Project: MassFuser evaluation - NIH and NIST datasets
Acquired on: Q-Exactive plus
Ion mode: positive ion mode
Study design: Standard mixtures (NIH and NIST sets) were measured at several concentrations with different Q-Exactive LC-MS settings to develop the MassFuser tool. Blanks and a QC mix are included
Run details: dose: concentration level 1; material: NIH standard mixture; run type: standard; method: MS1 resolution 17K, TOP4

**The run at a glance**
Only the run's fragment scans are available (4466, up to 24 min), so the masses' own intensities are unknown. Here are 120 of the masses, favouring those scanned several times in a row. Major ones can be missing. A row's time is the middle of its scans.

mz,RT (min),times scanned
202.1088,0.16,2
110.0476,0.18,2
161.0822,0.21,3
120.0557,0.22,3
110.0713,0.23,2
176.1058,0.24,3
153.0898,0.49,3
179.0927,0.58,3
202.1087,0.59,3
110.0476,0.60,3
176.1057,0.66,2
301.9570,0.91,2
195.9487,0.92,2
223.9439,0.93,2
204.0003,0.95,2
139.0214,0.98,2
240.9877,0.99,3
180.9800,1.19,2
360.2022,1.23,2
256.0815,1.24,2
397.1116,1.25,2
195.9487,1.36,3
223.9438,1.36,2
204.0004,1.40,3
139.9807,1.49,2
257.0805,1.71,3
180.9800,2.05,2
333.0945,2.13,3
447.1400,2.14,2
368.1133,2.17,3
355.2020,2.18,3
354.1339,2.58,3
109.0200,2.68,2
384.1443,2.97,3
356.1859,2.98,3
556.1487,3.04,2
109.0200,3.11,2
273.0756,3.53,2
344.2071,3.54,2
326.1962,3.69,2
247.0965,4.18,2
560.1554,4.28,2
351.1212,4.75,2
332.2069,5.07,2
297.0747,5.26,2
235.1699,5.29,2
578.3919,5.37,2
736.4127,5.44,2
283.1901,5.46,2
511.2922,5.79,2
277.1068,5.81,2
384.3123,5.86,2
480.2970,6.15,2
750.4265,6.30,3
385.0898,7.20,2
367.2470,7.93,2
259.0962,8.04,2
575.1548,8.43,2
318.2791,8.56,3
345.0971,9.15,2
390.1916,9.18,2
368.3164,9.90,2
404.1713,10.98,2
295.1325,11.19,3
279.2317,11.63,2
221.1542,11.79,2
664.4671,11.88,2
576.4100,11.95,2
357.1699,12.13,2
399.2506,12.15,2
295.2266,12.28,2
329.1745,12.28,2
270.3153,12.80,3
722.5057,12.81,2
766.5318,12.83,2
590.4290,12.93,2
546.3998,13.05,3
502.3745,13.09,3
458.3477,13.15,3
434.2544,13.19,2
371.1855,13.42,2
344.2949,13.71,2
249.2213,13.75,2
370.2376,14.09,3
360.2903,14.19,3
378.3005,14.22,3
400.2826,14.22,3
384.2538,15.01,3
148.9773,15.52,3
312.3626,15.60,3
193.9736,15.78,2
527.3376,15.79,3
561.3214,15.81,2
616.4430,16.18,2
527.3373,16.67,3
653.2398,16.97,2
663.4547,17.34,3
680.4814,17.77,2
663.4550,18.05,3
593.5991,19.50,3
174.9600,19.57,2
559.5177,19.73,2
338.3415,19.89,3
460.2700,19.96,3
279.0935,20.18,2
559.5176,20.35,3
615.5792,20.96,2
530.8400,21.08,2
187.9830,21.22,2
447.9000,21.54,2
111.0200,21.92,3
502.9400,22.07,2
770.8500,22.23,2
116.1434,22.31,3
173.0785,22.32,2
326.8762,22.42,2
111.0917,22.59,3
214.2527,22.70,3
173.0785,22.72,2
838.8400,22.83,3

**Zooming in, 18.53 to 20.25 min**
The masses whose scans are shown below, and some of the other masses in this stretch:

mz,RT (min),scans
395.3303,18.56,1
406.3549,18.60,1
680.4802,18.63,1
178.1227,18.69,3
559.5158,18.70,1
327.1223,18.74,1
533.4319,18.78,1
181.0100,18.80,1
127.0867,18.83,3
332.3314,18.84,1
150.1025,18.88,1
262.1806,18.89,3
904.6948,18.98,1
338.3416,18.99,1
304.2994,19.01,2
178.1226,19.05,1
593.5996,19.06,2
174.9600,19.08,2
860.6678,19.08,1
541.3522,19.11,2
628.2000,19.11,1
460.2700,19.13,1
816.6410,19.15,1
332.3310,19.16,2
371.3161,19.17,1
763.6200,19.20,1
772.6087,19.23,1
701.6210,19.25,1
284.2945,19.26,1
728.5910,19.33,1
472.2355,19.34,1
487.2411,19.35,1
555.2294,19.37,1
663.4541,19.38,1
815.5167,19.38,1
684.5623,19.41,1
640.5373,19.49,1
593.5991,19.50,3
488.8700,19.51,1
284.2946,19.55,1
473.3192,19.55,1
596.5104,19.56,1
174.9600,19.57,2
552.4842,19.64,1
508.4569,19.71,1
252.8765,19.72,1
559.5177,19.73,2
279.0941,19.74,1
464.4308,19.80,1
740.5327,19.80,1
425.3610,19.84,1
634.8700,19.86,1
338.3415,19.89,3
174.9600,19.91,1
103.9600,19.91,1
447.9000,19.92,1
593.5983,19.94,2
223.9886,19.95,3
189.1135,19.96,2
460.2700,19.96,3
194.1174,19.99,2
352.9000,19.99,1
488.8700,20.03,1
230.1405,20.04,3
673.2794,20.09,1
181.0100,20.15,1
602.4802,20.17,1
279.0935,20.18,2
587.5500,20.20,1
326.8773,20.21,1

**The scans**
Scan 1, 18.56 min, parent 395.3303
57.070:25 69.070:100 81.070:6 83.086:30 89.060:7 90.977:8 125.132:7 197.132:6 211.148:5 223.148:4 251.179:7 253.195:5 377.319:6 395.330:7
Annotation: C28H43O+; most likely C28H42O as [M+H]+. No structure assigned.
Chance of each structure: CC(C)C(C)C=CC(C)C1CC=C2C3=C(CCC21C)C1(C)CCC(O)CC1=CC3 as [M+H]+, p=0.34 | Cerevisterol, CC(C)C(C)C=CC(C)C1CCC2C3=CC(O)C4(O)CC(O)CCC4(C)C3CCC21C as [M+H-2H2O]+, p=0.14 | other, p=0.52

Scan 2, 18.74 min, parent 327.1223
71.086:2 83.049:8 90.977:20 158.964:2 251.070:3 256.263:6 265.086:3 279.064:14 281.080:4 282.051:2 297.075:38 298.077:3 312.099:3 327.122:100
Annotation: C19H19O5+; most likely C19H18O5 as [M+H]+. No structure assigned.

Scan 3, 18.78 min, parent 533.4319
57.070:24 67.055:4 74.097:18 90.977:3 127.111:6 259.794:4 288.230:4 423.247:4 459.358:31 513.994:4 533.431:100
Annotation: Tentative composition C32H57N2O4+.

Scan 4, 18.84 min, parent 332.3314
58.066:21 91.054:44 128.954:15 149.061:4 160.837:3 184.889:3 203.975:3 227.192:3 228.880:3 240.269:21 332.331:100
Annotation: [M]+ of C23H42N: Benzyl-dimethyl-tetradecylammonium, CCCCCCCCCCCCCC[N+](C)(C)Cc1ccccc1, or an isomer much like it.

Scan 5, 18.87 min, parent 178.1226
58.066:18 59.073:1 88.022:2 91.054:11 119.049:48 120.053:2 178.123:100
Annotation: The ion is C11H16NO+.
Chance of each structure for C11H16NO [M]+: (3-formylphenyl)methyl-trimethylazanium, C[N+](C)(C)Cc1cccc(C=O)c1, p=0.34 | (2-formylphenyl)methyl-trimethylazanium, C[N+](C)(C)Cc1ccccc1C=O, p=0.27 | trimethyl(phenacyl)azanium, C[N+](C)(C)CC(=O)c1ccccc1, p=0.16 | (4-formylphenyl)methyl-trimethylazanium, C[N+](C)(C)Cc1ccc(C=O)cc1, p=0.04 | other, p=0.19

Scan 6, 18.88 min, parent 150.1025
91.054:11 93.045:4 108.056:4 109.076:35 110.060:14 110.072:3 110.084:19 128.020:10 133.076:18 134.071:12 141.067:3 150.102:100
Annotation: The ion is C8H12N3+.

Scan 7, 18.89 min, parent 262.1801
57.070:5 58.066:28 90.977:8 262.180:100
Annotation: The ion is C16H24NO2+.

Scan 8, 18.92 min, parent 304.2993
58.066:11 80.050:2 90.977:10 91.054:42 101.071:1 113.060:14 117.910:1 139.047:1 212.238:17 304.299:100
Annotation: [M]+ of C21H38N: Benzododecinium, CCCCCCCCCCCC[N+](C)(C)Cc1ccccc1, or an isomer much like it.

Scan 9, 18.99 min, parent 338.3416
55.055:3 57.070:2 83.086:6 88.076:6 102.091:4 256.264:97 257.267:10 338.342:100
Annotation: [M+H]+ of C22H43NO; probably N-cyclohexylhexadecanamide, CCCCCCCCCCCCCCCC(=O)NC1CCCCC1 or a near isomer. Class: Fatty Acyls.

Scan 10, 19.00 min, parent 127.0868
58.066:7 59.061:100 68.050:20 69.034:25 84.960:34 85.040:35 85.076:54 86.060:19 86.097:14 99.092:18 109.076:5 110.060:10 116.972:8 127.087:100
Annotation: The ion is C6H11N2O+.

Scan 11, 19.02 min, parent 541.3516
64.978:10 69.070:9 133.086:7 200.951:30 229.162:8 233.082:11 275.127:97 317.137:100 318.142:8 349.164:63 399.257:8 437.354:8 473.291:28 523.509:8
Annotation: C33H49O6+; most likely C33H48O6 as [M+H]+. No structure assigned.
Chance of each structure for C33H48O6 [M+H]+: C=C(C)C(CC=C(C)C)CC1(CC=C(C)C)C(=O)C(C(CCC)CC(=O)OC)=C(O)C2=C1OC(C)C(C)C2=O, p=0.12 | C=C(C)C1CC(CC2(CC=C(C)C)C(=O)C(C(CCC)CC(=O)OC)=C3OC(C)C(C)C(=O)C3=C2O)C1(C)C (in silico), p=0.03 | C=C(C)CCC(CC1(CC=C(C)C)C(=O)C(C(CCC)CC(=O)OC)=C2OC(C)C(C)C(=O)C2=C1O)C(=C)C (in silico), p=0.03 | other, p=0.82

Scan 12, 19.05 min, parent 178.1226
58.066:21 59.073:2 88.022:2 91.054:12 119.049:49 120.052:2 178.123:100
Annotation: The ion is C11H16NO+.
Chance of each structure for C11H16NO [M]+: (3-formylphenyl)methyl-trimethylazanium, C[N+](C)(C)Cc1cccc(C=O)c1, p=0.34 | (2-formylphenyl)methyl-trimethylazanium, C[N+](C)(C)Cc1ccccc1C=O, p=0.27 | trimethyl(phenacyl)azanium, C[N+](C)(C)CC(=O)c1ccccc1, p=0.16 | (4-formylphenyl)methyl-trimethylazanium, C[N+](C)(C)Cc1ccc(C=O)cc1, p=0.04 | other, p=0.19

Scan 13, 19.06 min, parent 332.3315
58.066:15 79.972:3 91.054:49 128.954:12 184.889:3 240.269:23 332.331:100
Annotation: [M]+ of C23H42N: Benzyl-dimethyl-tetradecylammonium, CCCCCCCCCCCCCC[N+](C)(C)Cc1ccccc1, or an isomer much like it. Class: Benzene and substituted derivatives.

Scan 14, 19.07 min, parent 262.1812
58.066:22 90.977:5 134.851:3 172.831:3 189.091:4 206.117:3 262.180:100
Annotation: The ion is C16H24NO2+.
Chance of each structure for C16H25NO3 [M+H-H2O]+: Axomadol, COc1cccc(C2(O)CC(O)CCC2CN(C)C)c1, p=0.13 | other, p=0.87

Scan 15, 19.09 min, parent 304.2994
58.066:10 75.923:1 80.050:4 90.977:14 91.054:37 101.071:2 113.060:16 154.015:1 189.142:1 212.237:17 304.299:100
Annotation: [M]+ of C21H38N: Benzododecinium, CCCCCCCCCCCC[N+](C)(C)Cc1ccccc1, or an isomer much like it. Class: Benzene and substituted derivatives.

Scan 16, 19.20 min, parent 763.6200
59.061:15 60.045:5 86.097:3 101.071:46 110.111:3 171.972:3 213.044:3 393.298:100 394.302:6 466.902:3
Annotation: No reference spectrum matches. No formula scored well. Small ions: 101.071 C4H9N2O+, 59.061 C2H7N2+.

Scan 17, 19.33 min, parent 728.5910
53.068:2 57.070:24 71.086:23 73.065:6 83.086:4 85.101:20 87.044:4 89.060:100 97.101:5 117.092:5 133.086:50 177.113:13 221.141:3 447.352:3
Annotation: Tentatively CCCCCCCCCCCCCCCCCCOCCOCCOCCOCCOCCOCCOCCOCCOCCOCCO or a related isomer (C38H78O11, [M+NH4]+).

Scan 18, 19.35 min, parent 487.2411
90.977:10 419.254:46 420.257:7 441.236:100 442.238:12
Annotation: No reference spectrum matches. Formula candidates: C30H35N2O2S+ 0.66. Top candidate: [M+H]+ of C30H34N2O2S. Precursor loses CH2O2 to 441.236.

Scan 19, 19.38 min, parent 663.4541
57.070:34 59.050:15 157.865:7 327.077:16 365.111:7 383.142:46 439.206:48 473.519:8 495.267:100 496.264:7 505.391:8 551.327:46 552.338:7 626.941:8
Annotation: [M+H]+ of C42H63O4P; probably Tris(2,4-di-tert-butylphenyl)phosphate, CC(C)(C)c1ccc(OP(=O)(Oc2ccc(C(C)(C)C)cc2C(C)(C)C)Oc2ccc(C(C)(C)C)cc2C(C)(C)C)c(C(C)(C)C)c1 or a near isomer.
Chance of each structure for C42H63O4P [M+H]+: Tris(2,4-di-tert-butylphenyl)phosphate, CC(C)(C)c1ccc(OP(=O)(Oc2ccc(C(C)(C)C)cc2C(C)(C)C)Oc2ccc(C(C)(C)C)cc2C(C)(C)C)c(C(C)(C)C)c1, p=0.32 | other, p=0.68

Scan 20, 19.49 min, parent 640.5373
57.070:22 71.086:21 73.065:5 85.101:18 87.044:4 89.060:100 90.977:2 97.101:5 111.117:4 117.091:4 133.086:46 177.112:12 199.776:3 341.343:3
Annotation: Tentatively CCCCCCCCCCCCCCCCCCOCCOCCOCCOCCOCCOCCOCCOCCO or a related isomer (C34H70O9, [M+NH4]+).

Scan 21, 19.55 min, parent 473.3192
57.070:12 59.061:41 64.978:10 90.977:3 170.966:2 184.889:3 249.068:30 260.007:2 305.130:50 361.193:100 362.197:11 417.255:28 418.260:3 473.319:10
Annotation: C29H46O3P+; most likely C29H45O3P as [M+H]+. No structure assigned. Class: Benzene and substituted derivatives. This scan alone may not settle the call.
Chance of each structure for C29H45O3P [M+H]+: CC(C)(C)c1ccc(OP(C)(=O)Oc2ccc(C(C)(C)C)cc2C(C)(C)C)c(C(C)(C)C)c1, p=0.20 | bis(2,4-ditert-butylphenyl) methyl phosphite, COP(Oc1ccc(C(C)(C)C)cc1C(C)(C)C)Oc1ccc(C(C)(C)C)cc1C(C)(C)C, p=0.11 | Cc1cc(C(C)(C)C)c(OP(O)Oc2ccc(C(C)(C)C)cc2C(C)(C)C)c(C(C)(C)C)c1, p=0.09 | other, p=0.60

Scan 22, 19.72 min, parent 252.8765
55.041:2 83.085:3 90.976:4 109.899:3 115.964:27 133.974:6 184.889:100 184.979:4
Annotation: Likely inorganic or metal-containing ion.

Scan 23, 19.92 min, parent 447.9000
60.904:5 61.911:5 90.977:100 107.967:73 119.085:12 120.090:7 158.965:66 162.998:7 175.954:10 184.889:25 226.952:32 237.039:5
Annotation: Likely inorganic or metal-containing ion.

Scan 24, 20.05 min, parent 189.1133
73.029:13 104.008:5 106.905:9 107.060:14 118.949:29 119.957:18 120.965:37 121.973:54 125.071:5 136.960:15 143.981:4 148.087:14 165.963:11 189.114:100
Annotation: Tentative composition C10H13N4+. This ion alone may not settle the call. Some main peaks are unassigned, so the spectrum may be mixed.

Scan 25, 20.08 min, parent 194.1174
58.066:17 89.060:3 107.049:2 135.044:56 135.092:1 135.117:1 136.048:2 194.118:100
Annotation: [M]+ of C11H16NO2; best candidate, uncertain: (4-carboxyphenyl)methyl-trimethylazanium, C[N+](C)(C)Cc1ccc(C(=O)O)cc1.
Chance of each structure for C11H16NO2 [M]+: (4-carboxyphenyl)methyl-trimethylazanium, C[N+](C)(C)Cc1ccc(C(=O)O)cc1, p=0.57 | (3-carboxyphenyl)methyl-trimethylazanium, C[N+](C)(C)Cc1cccc(C(=O)O)c1, p=0.06 | other, p=0.37

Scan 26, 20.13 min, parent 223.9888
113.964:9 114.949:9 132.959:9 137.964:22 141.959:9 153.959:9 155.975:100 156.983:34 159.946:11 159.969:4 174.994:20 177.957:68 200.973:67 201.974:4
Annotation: Likely inorganic or metal-containing ion.

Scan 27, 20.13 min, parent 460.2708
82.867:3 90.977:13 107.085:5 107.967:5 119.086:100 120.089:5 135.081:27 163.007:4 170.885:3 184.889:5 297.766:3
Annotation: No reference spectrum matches. No formula scored well. Small ions: 135.081 C9H11O+, 119.086 C9H11+.

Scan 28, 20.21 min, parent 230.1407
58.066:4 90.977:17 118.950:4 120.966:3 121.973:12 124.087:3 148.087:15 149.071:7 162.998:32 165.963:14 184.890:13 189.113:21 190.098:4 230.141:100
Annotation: Tentative composition C12H16N5+. The call may need more than this one scan.

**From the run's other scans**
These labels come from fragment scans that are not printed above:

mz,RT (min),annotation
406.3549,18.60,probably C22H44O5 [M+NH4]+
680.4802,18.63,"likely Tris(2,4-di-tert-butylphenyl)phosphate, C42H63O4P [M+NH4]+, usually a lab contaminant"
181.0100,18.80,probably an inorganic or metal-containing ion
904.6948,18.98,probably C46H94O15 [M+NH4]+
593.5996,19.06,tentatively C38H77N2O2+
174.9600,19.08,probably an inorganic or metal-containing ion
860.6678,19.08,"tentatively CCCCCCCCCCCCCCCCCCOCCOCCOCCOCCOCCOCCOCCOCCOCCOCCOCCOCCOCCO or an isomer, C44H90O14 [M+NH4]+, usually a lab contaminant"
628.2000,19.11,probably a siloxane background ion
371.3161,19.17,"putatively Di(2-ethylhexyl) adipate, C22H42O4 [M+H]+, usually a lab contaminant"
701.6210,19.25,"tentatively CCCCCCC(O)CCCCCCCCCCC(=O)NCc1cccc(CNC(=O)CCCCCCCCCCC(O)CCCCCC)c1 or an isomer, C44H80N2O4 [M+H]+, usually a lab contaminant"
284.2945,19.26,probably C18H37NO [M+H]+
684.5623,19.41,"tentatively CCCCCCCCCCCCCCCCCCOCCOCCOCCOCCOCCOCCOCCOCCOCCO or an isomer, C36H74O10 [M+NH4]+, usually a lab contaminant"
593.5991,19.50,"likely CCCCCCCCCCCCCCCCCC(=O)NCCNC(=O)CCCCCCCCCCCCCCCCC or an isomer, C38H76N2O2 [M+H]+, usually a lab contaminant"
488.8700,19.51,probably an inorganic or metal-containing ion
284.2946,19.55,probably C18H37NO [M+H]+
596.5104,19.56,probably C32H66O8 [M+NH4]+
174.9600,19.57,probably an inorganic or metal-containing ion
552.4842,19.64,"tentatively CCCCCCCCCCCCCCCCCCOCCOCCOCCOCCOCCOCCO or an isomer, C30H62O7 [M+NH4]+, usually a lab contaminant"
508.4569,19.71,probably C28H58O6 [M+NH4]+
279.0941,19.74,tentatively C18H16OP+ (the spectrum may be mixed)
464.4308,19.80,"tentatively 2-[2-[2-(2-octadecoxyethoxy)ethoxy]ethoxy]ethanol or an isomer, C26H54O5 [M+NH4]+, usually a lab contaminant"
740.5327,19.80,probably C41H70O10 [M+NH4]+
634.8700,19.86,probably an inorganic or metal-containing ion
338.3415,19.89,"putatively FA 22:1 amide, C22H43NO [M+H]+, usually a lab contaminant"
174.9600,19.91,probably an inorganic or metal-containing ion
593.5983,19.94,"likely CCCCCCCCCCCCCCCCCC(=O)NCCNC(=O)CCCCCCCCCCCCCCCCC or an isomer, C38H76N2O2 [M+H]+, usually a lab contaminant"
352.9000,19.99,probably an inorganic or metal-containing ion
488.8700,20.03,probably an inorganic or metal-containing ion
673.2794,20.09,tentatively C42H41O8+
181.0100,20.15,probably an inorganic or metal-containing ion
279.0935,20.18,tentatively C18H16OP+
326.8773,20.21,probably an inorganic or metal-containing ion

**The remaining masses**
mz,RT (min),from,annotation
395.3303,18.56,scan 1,probably C28H42O [M+H]+
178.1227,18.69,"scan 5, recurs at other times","C11H16NO+ (perhaps background, or a peak's tail)"
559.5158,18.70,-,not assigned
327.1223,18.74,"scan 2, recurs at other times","probably C19H18O5 [M+H]+ (perhaps background, or a peak's tail)"
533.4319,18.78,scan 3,tentatively C32H57N2O4+
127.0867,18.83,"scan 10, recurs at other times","C6H11N2O+ (perhaps background, or a peak's tail)"
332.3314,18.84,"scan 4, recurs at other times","Benzyl-dimethyl-tetradecylammonium or an isomer, C23H42N [M]+, usually a lab contaminant (perhaps background, or a peak's tail)"
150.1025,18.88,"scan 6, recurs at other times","C8H12N3+ (perhaps background, or a peak's tail)"
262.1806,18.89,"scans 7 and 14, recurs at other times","C16H24NO2+ (perhaps background, or a peak's tail)"
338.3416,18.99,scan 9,"likely N-cyclohexylhexadecanamide or an isomer, C22H43NO [M+H]+, usually a lab contaminant"
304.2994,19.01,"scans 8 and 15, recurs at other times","Benzododecinium or an isomer, C21H38N [M]+, usually a lab contaminant (perhaps background, or a peak's tail)"
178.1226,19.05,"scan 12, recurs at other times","C11H16NO+ (perhaps background, or a peak's tail)"
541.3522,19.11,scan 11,probably C33H48O6 [M+H]+
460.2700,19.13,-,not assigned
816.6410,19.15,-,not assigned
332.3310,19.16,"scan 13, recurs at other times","Benzyl-dimethyl-tetradecylammonium or an isomer, C23H42N [M]+, usually a lab contaminant (perhaps background, or a peak's tail)"
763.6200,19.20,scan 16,not assigned
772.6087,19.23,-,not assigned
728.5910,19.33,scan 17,"tentatively CCCCCCCCCCCCCCCCCCOCCOCCOCCOCCOCCOCCOCCOCCOCCOCCO or an isomer, C38H78O11 [M+NH4]+, usually a lab contaminant"
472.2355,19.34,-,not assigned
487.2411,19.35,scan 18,not assigned
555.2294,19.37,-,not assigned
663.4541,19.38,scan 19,"likely Tris(2,4-di-tert-butylphenyl)phosphate or an isomer, C42H63O4P [M+H]+, usually a lab contaminant"
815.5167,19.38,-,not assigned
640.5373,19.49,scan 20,"tentatively CCCCCCCCCCCCCCCCCCOCCOCCOCCOCCOCCOCCOCCOCCO or an isomer, C34H70O9 [M+NH4]+, usually a lab contaminant"
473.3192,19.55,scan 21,probably C29H45O3P [M+H]+
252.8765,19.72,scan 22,probably an inorganic or metal-containing ion
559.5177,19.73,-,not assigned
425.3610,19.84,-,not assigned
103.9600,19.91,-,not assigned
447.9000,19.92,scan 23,probably an inorganic or metal-containing ion
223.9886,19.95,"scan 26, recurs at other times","probably an inorganic or metal-containing ion (perhaps background, or a peak's tail)"
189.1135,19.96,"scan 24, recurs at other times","tentatively C10H13N4+ (the spectrum may be mixed) (perhaps background, or a peak's tail)"
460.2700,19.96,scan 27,not assigned
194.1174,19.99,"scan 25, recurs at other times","tentatively (4-carboxyphenyl)methyl-trimethylazanium, C11H16NO2 [M]+, usually a lab contaminant (perhaps background, or a peak's tail)"
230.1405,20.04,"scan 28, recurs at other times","tentatively C12H16N5+ (perhaps background, or a peak's tail)"
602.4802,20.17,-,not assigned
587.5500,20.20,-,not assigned